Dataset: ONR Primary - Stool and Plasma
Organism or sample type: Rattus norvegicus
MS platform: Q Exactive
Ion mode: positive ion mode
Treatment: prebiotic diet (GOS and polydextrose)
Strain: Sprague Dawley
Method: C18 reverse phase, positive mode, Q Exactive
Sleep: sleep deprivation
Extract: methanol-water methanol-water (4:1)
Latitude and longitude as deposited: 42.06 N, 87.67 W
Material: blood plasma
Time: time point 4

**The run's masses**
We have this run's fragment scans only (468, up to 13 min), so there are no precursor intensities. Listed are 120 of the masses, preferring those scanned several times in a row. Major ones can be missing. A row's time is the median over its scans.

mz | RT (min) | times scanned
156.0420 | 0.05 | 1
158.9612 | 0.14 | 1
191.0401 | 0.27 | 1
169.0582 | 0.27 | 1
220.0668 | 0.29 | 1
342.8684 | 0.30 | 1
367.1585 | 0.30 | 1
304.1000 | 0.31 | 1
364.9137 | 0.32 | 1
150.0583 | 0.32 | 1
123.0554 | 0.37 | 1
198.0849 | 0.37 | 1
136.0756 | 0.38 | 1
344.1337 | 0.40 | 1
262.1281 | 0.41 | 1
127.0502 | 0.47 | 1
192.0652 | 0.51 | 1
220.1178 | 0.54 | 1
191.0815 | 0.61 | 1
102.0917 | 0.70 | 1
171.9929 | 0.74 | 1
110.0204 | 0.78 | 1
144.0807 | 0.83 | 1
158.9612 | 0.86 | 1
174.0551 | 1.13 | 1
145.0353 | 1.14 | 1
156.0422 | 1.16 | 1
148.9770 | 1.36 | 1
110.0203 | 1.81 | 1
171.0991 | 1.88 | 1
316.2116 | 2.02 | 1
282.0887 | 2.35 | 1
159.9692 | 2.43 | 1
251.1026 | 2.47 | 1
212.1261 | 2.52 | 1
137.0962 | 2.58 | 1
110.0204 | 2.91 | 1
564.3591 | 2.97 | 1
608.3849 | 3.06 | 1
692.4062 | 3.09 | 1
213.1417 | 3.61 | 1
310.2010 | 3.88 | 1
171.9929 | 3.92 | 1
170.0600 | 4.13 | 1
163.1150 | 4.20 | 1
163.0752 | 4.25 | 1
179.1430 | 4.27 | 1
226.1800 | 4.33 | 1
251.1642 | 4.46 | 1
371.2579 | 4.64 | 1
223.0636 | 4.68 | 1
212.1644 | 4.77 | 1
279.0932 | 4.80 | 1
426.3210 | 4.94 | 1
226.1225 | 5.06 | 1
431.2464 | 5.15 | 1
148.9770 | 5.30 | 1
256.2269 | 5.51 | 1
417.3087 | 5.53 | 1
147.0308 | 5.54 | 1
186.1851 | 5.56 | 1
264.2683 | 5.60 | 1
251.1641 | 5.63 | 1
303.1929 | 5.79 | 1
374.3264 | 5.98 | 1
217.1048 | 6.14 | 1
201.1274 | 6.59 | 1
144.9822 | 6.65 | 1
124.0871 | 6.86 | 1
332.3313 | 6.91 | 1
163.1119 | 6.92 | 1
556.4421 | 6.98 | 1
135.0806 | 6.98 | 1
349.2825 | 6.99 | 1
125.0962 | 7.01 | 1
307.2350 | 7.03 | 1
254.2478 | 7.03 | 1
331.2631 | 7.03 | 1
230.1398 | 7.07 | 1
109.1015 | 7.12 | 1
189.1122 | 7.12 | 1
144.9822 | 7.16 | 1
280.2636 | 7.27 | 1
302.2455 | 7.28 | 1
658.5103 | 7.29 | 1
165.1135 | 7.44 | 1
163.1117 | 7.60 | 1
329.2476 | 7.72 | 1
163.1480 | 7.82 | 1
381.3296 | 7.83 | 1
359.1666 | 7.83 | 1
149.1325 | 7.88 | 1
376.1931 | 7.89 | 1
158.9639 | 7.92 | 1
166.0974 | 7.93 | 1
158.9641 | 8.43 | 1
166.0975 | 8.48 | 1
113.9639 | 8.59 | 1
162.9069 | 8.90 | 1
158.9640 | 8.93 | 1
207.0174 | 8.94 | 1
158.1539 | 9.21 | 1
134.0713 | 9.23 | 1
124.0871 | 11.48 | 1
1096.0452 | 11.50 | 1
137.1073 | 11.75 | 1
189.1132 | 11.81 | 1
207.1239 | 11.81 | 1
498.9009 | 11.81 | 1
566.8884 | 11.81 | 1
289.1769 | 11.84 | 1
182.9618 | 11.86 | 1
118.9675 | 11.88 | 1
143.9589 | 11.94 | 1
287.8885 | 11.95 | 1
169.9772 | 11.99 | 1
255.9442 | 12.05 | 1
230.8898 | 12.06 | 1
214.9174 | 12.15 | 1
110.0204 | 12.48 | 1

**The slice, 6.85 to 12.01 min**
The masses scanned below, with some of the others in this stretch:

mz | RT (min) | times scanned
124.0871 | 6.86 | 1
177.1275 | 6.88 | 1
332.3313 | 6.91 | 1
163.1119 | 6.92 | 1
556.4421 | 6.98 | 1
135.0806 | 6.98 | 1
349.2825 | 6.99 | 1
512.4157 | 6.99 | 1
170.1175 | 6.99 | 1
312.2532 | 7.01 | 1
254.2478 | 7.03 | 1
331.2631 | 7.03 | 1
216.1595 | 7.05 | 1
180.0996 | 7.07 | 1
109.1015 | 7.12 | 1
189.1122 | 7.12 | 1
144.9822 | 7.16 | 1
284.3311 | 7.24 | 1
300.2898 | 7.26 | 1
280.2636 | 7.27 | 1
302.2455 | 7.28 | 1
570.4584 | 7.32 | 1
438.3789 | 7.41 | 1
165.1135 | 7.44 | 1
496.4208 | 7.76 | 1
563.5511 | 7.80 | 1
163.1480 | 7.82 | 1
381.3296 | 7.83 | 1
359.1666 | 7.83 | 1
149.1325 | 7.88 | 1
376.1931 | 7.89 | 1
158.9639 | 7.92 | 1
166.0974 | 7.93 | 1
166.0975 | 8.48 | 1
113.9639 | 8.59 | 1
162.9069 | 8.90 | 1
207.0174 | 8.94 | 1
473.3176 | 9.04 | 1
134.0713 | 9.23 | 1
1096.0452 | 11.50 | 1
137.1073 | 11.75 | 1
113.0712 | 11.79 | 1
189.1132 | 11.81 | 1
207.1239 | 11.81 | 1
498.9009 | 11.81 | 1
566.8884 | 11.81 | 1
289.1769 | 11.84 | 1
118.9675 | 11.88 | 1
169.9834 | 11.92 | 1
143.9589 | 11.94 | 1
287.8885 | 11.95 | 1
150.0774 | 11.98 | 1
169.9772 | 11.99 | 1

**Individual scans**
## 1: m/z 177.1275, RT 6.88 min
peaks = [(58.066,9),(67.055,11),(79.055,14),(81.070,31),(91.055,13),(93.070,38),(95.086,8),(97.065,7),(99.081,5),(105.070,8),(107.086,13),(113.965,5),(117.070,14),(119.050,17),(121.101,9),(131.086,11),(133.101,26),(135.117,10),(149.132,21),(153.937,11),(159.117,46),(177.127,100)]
Ion formula C12H17O+; adduct and structure open.
Peak formulas, by exact mass:
  m/z 67.055 C5H7+
  m/z 79.055 C6H7+
  m/z 81.070 C6H9+
  m/z 91.055 C7H7+
  m/z 93.070 C7H9+
  m/z 95.086 C7H11+
  m/z 97.065 C6H9O+
  m/z 99.081 C6H11O+
  m/z 105.070 C8H9+
  m/z 107.086 C8H11+
  m/z 117.070 C9H9+
  m/z 119.050 C8H7O+
  m/z 121.101 C9H13+
  m/z 131.086 C10H11+
  m/z 133.101 C10H13+
  m/z 135.117 C10H15+
  m/z 149.132 C11H17+
  m/z 159.117 C12H15+
  m/z 177.127 C12H17O+ precursor

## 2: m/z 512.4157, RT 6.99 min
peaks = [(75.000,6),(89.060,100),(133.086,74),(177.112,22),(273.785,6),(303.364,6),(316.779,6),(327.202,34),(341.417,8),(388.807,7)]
C26H58NO8+; most likely C26H54O8 as [M+NH4]+. No structure assigned. Class: Organooxygen compounds.
Peak formulas, by exact mass:
  m/z 89.060 C4H9O2+
  m/z 133.086 C6H13O3+
  m/z 177.112 C8H17O4+
  m/z 327.202 C14H31O8+

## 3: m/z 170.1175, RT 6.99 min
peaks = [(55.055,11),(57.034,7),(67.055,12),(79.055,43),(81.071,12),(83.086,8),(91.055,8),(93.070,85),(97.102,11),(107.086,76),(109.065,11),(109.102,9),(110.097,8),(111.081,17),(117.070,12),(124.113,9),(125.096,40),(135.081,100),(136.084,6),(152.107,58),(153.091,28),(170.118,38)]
Ion formula C9H16NO2+; adduct and structure open.
Peak formulas, by exact mass:
  m/z 55.055 C4H7+
  m/z 57.034 C3H5O+
  m/z 67.055 C5H7+
  m/z 79.055 C6H7+
  m/z 81.071 C6H9+
  m/z 83.086 C6H11+
  m/z 91.055 C7H7+
  m/z 93.070 C7H9+
  m/z 97.102 C7H13+
  m/z 107.086 C8H11+
  m/z 109.065 C7H9O+
  m/z 109.102 C8H13+
  m/z 110.097 C7H12N+
  m/z 111.081 C7H11O+
  m/z 117.070 C9H9+
  m/z 124.113 C8H14N+
  m/z 125.096 C8H13O+
  m/z 135.081 C9H11O+
  m/z 152.107 C9H14NO+
  m/z 153.091 C9H13O2+
  m/z 170.118 C9H16NO2+ precursor

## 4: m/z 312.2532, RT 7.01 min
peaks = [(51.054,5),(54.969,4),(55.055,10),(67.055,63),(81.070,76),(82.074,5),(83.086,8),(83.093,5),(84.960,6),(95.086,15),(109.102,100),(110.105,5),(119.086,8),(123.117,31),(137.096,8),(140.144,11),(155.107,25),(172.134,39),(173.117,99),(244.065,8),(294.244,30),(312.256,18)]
Ion formula C18H34NO3+; adduct and structure open.
Peak formulas, by exact mass:
  m/z 55.055 C4H7+
  m/z 67.055 C5H7+
  m/z 81.070 C6H9+
  m/z 83.086 C6H11+
  m/z 95.086 C7H11+
  m/z 109.102 C8H13+
  m/z 119.086 C9H11+
  m/z 123.117 C9H15+
  m/z 137.096 C9H13O+
  m/z 140.144 C9H18N+
  m/z 155.107 C9H15O2+
  m/z 172.134 C9H18NO2+
  m/z 173.117 C9H17O3+
  m/z 294.244 C18H32NO2+
  m/z 312.256 C18H34NO3+ precursor

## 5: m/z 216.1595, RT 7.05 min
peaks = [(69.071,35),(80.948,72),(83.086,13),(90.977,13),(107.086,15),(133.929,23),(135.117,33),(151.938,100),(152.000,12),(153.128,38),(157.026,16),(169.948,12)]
Best ion formula, uncertain: C11H22NO3+. A better scan would help confirm this. Some main peaks are unassigned, so the spectrum may be mixed.

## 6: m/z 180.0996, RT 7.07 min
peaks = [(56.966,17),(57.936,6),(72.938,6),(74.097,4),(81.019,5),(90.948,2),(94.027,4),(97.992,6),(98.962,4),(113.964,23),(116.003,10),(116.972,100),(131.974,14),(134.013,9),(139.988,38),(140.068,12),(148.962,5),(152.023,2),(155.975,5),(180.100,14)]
Best ion formula, uncertain: C8H15NNaO2+. This ion alone may not settle the call. Some main peaks are unassigned, so the spectrum may be mixed.

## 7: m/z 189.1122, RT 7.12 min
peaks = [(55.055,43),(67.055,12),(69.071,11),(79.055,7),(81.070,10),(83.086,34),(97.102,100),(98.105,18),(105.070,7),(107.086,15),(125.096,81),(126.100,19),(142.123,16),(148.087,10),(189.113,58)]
C9H17O4+; most likely C9H16O4 as [M+H]+. No structure assigned. Class: Fatty Acyls.
Peak formulas, by exact mass:
  m/z 55.055 C4H7+
  m/z 67.055 C5H7+
  m/z 69.071 C5H9+
  m/z 79.055 C6H7+
  m/z 81.070 C6H9+
  m/z 83.086 C6H11+
  m/z 97.102 C7H13+
  m/z 105.070 C8H9+
  m/z 107.086 C8H11+
  m/z 125.096 C8H13O+
  m/z 189.113 C9H17O4+ precursor
Possible structures for C9H16O4 [M+H]+ (probability):
  Azelaic acid, O=C(O)CCCCCCCC(=O)O (0.36)
  3-ethylheptanedioic acid, CCC(CCCC(=O)O)CC(=O)O (0.03)
  3,4-dimethylheptanedioic acid, CC(CCC(=O)O)C(C)CC(=O)O (0.03)
  none of these (0.58)

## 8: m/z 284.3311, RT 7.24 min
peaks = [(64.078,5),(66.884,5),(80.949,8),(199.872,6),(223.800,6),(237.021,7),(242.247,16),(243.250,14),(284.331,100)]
Best ion formula, uncertain: C19H42N+.

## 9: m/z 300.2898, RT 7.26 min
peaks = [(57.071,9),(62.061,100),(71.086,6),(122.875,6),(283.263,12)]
Lipid: NAE 16:0 (C18H37NO2, [M+H]+).
Peak formulas, by exact mass:
  m/z 57.071 C4H9+
  m/z 62.061 C2H8NO+
  m/z 71.086 C5H11+
  m/z 283.263 C18H35O2+

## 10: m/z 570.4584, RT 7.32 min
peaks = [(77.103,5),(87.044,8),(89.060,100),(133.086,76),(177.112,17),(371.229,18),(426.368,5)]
C29H64NO9+; most likely C29H60O9 as [M+NH4]+. No structure assigned. Class: Organooxygen compounds.
Peak formulas, by exact mass:
  m/z 87.044 C4H7O2+
  m/z 89.060 C4H9O2+
  m/z 133.086 C6H13O3+
  m/z 177.112 C8H17O4+
  m/z 371.229 C16H35O9+
Possible structures for C29H60O9 [M+NH4]+ (probability):
  CCCCCCCCCCCC(C)OCCOCCOCCOCCOCCOCCOCCOCCO (0.26)
  CCCCCCCCCCCCCOCCOCCOCCOCCOCCOCCOCCOCCO (0.14)
  CCCCCCCCCCC(CC)OCCOCCOCCOCCOCCOCCOCCOCCO (in silico) (0.04)
  CCCCCCC(CCCCCC)OCCOCCOCCOCCOCCOCCOCCOCCO (in silico) (0.03)
  none of these (0.53)

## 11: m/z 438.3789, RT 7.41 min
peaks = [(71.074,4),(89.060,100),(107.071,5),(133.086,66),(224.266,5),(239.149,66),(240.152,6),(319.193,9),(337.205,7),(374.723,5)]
C23H52NO6+; most likely C23H48O6 as [M+NH4]+. No structure assigned. Class: Organooxygen compounds.
Peak formulas, by exact mass:
  m/z 107.071 C4H11O3+
  m/z 239.149 C10H23O6+
Possible structures for C23H48O6 [M+NH4]+ (probability):
  2-[2-[2-[2-(2-tridecoxyethoxy)ethoxy]ethoxy]ethoxy]ethanol, CCCCCCCCCCCCCOCCOCCOCCOCCOCCO (0.14)
  CCCCCCCCCCCC(C)OCCOCCOCCOCCOCCO (in silico) (0.09)
  CCCCCCCC(CCCCC)OCCOCCOCCOCCOCCO (0.03)
  none of these (0.74)

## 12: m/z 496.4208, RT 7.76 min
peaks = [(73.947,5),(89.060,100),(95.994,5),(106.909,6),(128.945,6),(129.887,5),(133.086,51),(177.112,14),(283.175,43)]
C26H58NO7+; most likely C26H54O7 as [M+NH4]+. No structure assigned. Class: Organooxygen compounds.
Peak formulas, by exact mass:
  m/z 283.175 C12H27O7+

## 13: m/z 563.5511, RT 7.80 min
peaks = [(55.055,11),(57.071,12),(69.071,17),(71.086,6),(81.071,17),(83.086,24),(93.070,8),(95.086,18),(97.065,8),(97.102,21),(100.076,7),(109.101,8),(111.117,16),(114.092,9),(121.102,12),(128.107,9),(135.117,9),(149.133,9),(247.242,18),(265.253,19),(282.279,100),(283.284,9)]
Ion formula C36H71N2O2+; adduct and structure open. Class: Fatty Acyls.
Peak formulas, by exact mass:
  m/z 55.055 C4H7+
  m/z 57.071 C4H9+
  m/z 69.071 C5H9+
  m/z 71.086 C5H11+
  m/z 81.071 C6H9+
  m/z 83.086 C6H11+
  m/z 93.070 C7H9+
  m/z 95.086 C7H11+
  m/z 97.065 C6H9O+
  m/z 97.102 C7H13+
  m/z 100.076 C5H10NO+
  m/z 109.101 C8H13+
  m/z 111.117 C8H15+
  m/z 114.092 C6H12NO+
  m/z 121.102 C9H13+
  m/z 128.107 C7H14NO+
  m/z 135.117 C10H15+
  m/z 149.133 C11H17+
  m/z 247.242 C18H31+
  m/z 265.253 C18H33O+
  m/z 282.279 C18H36NO+

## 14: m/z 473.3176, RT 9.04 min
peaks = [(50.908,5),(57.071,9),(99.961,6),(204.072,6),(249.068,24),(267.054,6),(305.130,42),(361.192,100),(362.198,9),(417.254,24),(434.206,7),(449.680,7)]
C29H46O3P+; most likely C29H45O3P as [M+H]+. No structure assigned. Class: Benzene and substituted derivatives.
Peak formulas, by exact mass:
  m/z 57.071 C4H9+
  m/z 249.068 C13H14O3P+
  m/z 305.130 C17H22O3P+
  m/z 361.192 C21H30O3P+
Possible structures for C29H45O3P [M+H]+ (probability):
  CC(C)(C)c1ccc(OP(C)(=O)Oc2ccc(C(C)(C)C)cc2C(C)(C)C)c(C(C)(C)C)c1 (0.25)
  bis(2,4-ditert-butylphenyl) methyl phosphite, COP(Oc1ccc(C(C)(C)C)cc1C(C)(C)C)Oc1ccc(C(C)(C)C)cc1C(C)(C)C (0.14)
  Cc1cc(C(C)(C)C)c(OP(O)Oc2ccc(C(C)(C)C)cc2C(C)(C)C)c(C(C)(C)C)c1 (0.11)
  none of these (0.50)

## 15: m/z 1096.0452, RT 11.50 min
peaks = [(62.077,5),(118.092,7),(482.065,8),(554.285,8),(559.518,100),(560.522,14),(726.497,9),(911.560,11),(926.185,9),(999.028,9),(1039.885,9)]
Best ion formula, uncertain: C68H136N4NaO4+. This ion alone may not settle the call. Some main peaks are unassigned, so the spectrum may be mixed.

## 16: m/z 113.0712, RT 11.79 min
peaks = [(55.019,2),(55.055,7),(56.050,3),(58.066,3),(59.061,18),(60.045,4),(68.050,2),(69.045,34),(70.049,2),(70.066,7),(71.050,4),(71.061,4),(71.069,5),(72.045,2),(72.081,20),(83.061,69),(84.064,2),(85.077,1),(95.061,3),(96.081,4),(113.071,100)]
Ion formula C5H9N2O+; adduct and structure open.
Peak formulas, by exact mass:
  m/z 55.055 C4H7+
  m/z 58.066 C3H8N+
  m/z 59.061 C2H7N2+
  m/z 60.045 C2H6NO+
  m/z 69.045 C3H5N2+
  m/z 70.066 C4H8N+
  m/z 71.061 C3H7N2+
  m/z 83.061 C4H7N2+
  m/z 95.061 C5H7N2+
  m/z 113.071 C5H9N2O+ precursor
Possible structures for C5H8N2O [M+H]+ (probability):
  OCCn1ccnc1 (0.14)
  none of these (0.86)

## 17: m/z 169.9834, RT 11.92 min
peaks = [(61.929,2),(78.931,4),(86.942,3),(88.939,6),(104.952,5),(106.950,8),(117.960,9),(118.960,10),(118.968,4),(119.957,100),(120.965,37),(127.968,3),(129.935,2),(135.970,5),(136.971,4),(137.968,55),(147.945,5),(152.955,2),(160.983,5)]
Reads as inorganic or metal-containing ion.

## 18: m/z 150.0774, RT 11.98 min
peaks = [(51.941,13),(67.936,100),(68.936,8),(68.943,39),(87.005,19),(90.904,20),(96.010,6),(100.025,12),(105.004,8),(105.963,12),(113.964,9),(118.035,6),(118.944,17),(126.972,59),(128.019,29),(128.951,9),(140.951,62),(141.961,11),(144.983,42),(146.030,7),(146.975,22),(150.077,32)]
Reads as inorganic or metal-containing ion.

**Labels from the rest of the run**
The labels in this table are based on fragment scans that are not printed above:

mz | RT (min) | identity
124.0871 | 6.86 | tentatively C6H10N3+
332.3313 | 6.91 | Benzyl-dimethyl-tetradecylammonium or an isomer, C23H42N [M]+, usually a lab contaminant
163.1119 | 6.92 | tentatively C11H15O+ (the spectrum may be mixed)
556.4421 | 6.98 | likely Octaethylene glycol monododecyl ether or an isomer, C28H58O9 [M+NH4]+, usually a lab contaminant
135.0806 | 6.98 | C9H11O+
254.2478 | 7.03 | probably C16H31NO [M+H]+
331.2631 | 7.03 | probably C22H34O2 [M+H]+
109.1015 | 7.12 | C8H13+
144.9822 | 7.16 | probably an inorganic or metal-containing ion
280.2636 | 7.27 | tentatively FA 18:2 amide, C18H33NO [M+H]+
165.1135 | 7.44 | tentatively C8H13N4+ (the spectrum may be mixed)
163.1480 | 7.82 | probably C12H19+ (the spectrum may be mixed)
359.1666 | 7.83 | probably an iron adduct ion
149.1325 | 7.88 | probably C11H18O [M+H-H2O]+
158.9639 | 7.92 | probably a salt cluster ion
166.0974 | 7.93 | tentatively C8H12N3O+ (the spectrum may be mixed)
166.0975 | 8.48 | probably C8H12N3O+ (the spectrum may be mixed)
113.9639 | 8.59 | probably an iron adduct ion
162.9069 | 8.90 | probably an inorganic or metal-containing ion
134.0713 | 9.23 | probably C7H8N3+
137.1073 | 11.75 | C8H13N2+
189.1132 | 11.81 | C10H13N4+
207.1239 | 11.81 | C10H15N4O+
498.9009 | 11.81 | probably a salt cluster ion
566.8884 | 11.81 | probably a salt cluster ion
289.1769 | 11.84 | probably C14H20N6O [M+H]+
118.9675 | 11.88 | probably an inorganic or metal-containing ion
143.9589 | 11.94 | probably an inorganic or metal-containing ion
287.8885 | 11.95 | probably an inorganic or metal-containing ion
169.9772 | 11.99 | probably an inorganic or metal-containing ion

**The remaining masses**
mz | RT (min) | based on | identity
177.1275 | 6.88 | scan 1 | C12H17O+
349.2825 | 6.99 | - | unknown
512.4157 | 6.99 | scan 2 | probably C26H54O8 [M+NH4]+
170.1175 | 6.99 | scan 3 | C9H16NO2+
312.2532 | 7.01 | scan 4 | C18H34NO3+
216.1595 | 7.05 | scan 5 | tentatively C11H22NO3+ (the spectrum may be mixed)
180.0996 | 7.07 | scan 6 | tentatively C8H15NNaO2+ (the spectrum may be mixed)
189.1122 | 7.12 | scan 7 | probably C9H16O4 [M+H]+
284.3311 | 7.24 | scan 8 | tentatively C19H42N+
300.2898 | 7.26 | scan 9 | NAE 16:0, C18H37NO2 [M+H]+
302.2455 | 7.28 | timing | probably [M+Na]+ of the molecule that gives 280.2636 (tentatively FA 18:2 amide)
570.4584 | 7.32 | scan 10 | probably C29H60O9 [M+NH4]+
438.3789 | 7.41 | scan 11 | probably C23H48O6 [M+NH4]+
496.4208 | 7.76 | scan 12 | probably C26H54O7 [M+NH4]+
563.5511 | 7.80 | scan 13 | C36H71N2O2+
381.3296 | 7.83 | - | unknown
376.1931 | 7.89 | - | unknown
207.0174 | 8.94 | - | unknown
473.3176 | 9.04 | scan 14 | probably C29H45O3P [M+H]+
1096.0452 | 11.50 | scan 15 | tentatively C68H136N4NaO4+ (the spectrum may be mixed)
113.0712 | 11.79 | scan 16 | C5H9N2O+
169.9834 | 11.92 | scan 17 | probably an inorganic or metal-containing ion
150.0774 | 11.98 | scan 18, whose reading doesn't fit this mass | unknown

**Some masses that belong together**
- At 7.27 min, 2 masses probably come from one molecule, tentatively FA 18:2 amide (C18H33NO): 280.2636 [M+H]+ and 302.2455 [M+Na]+.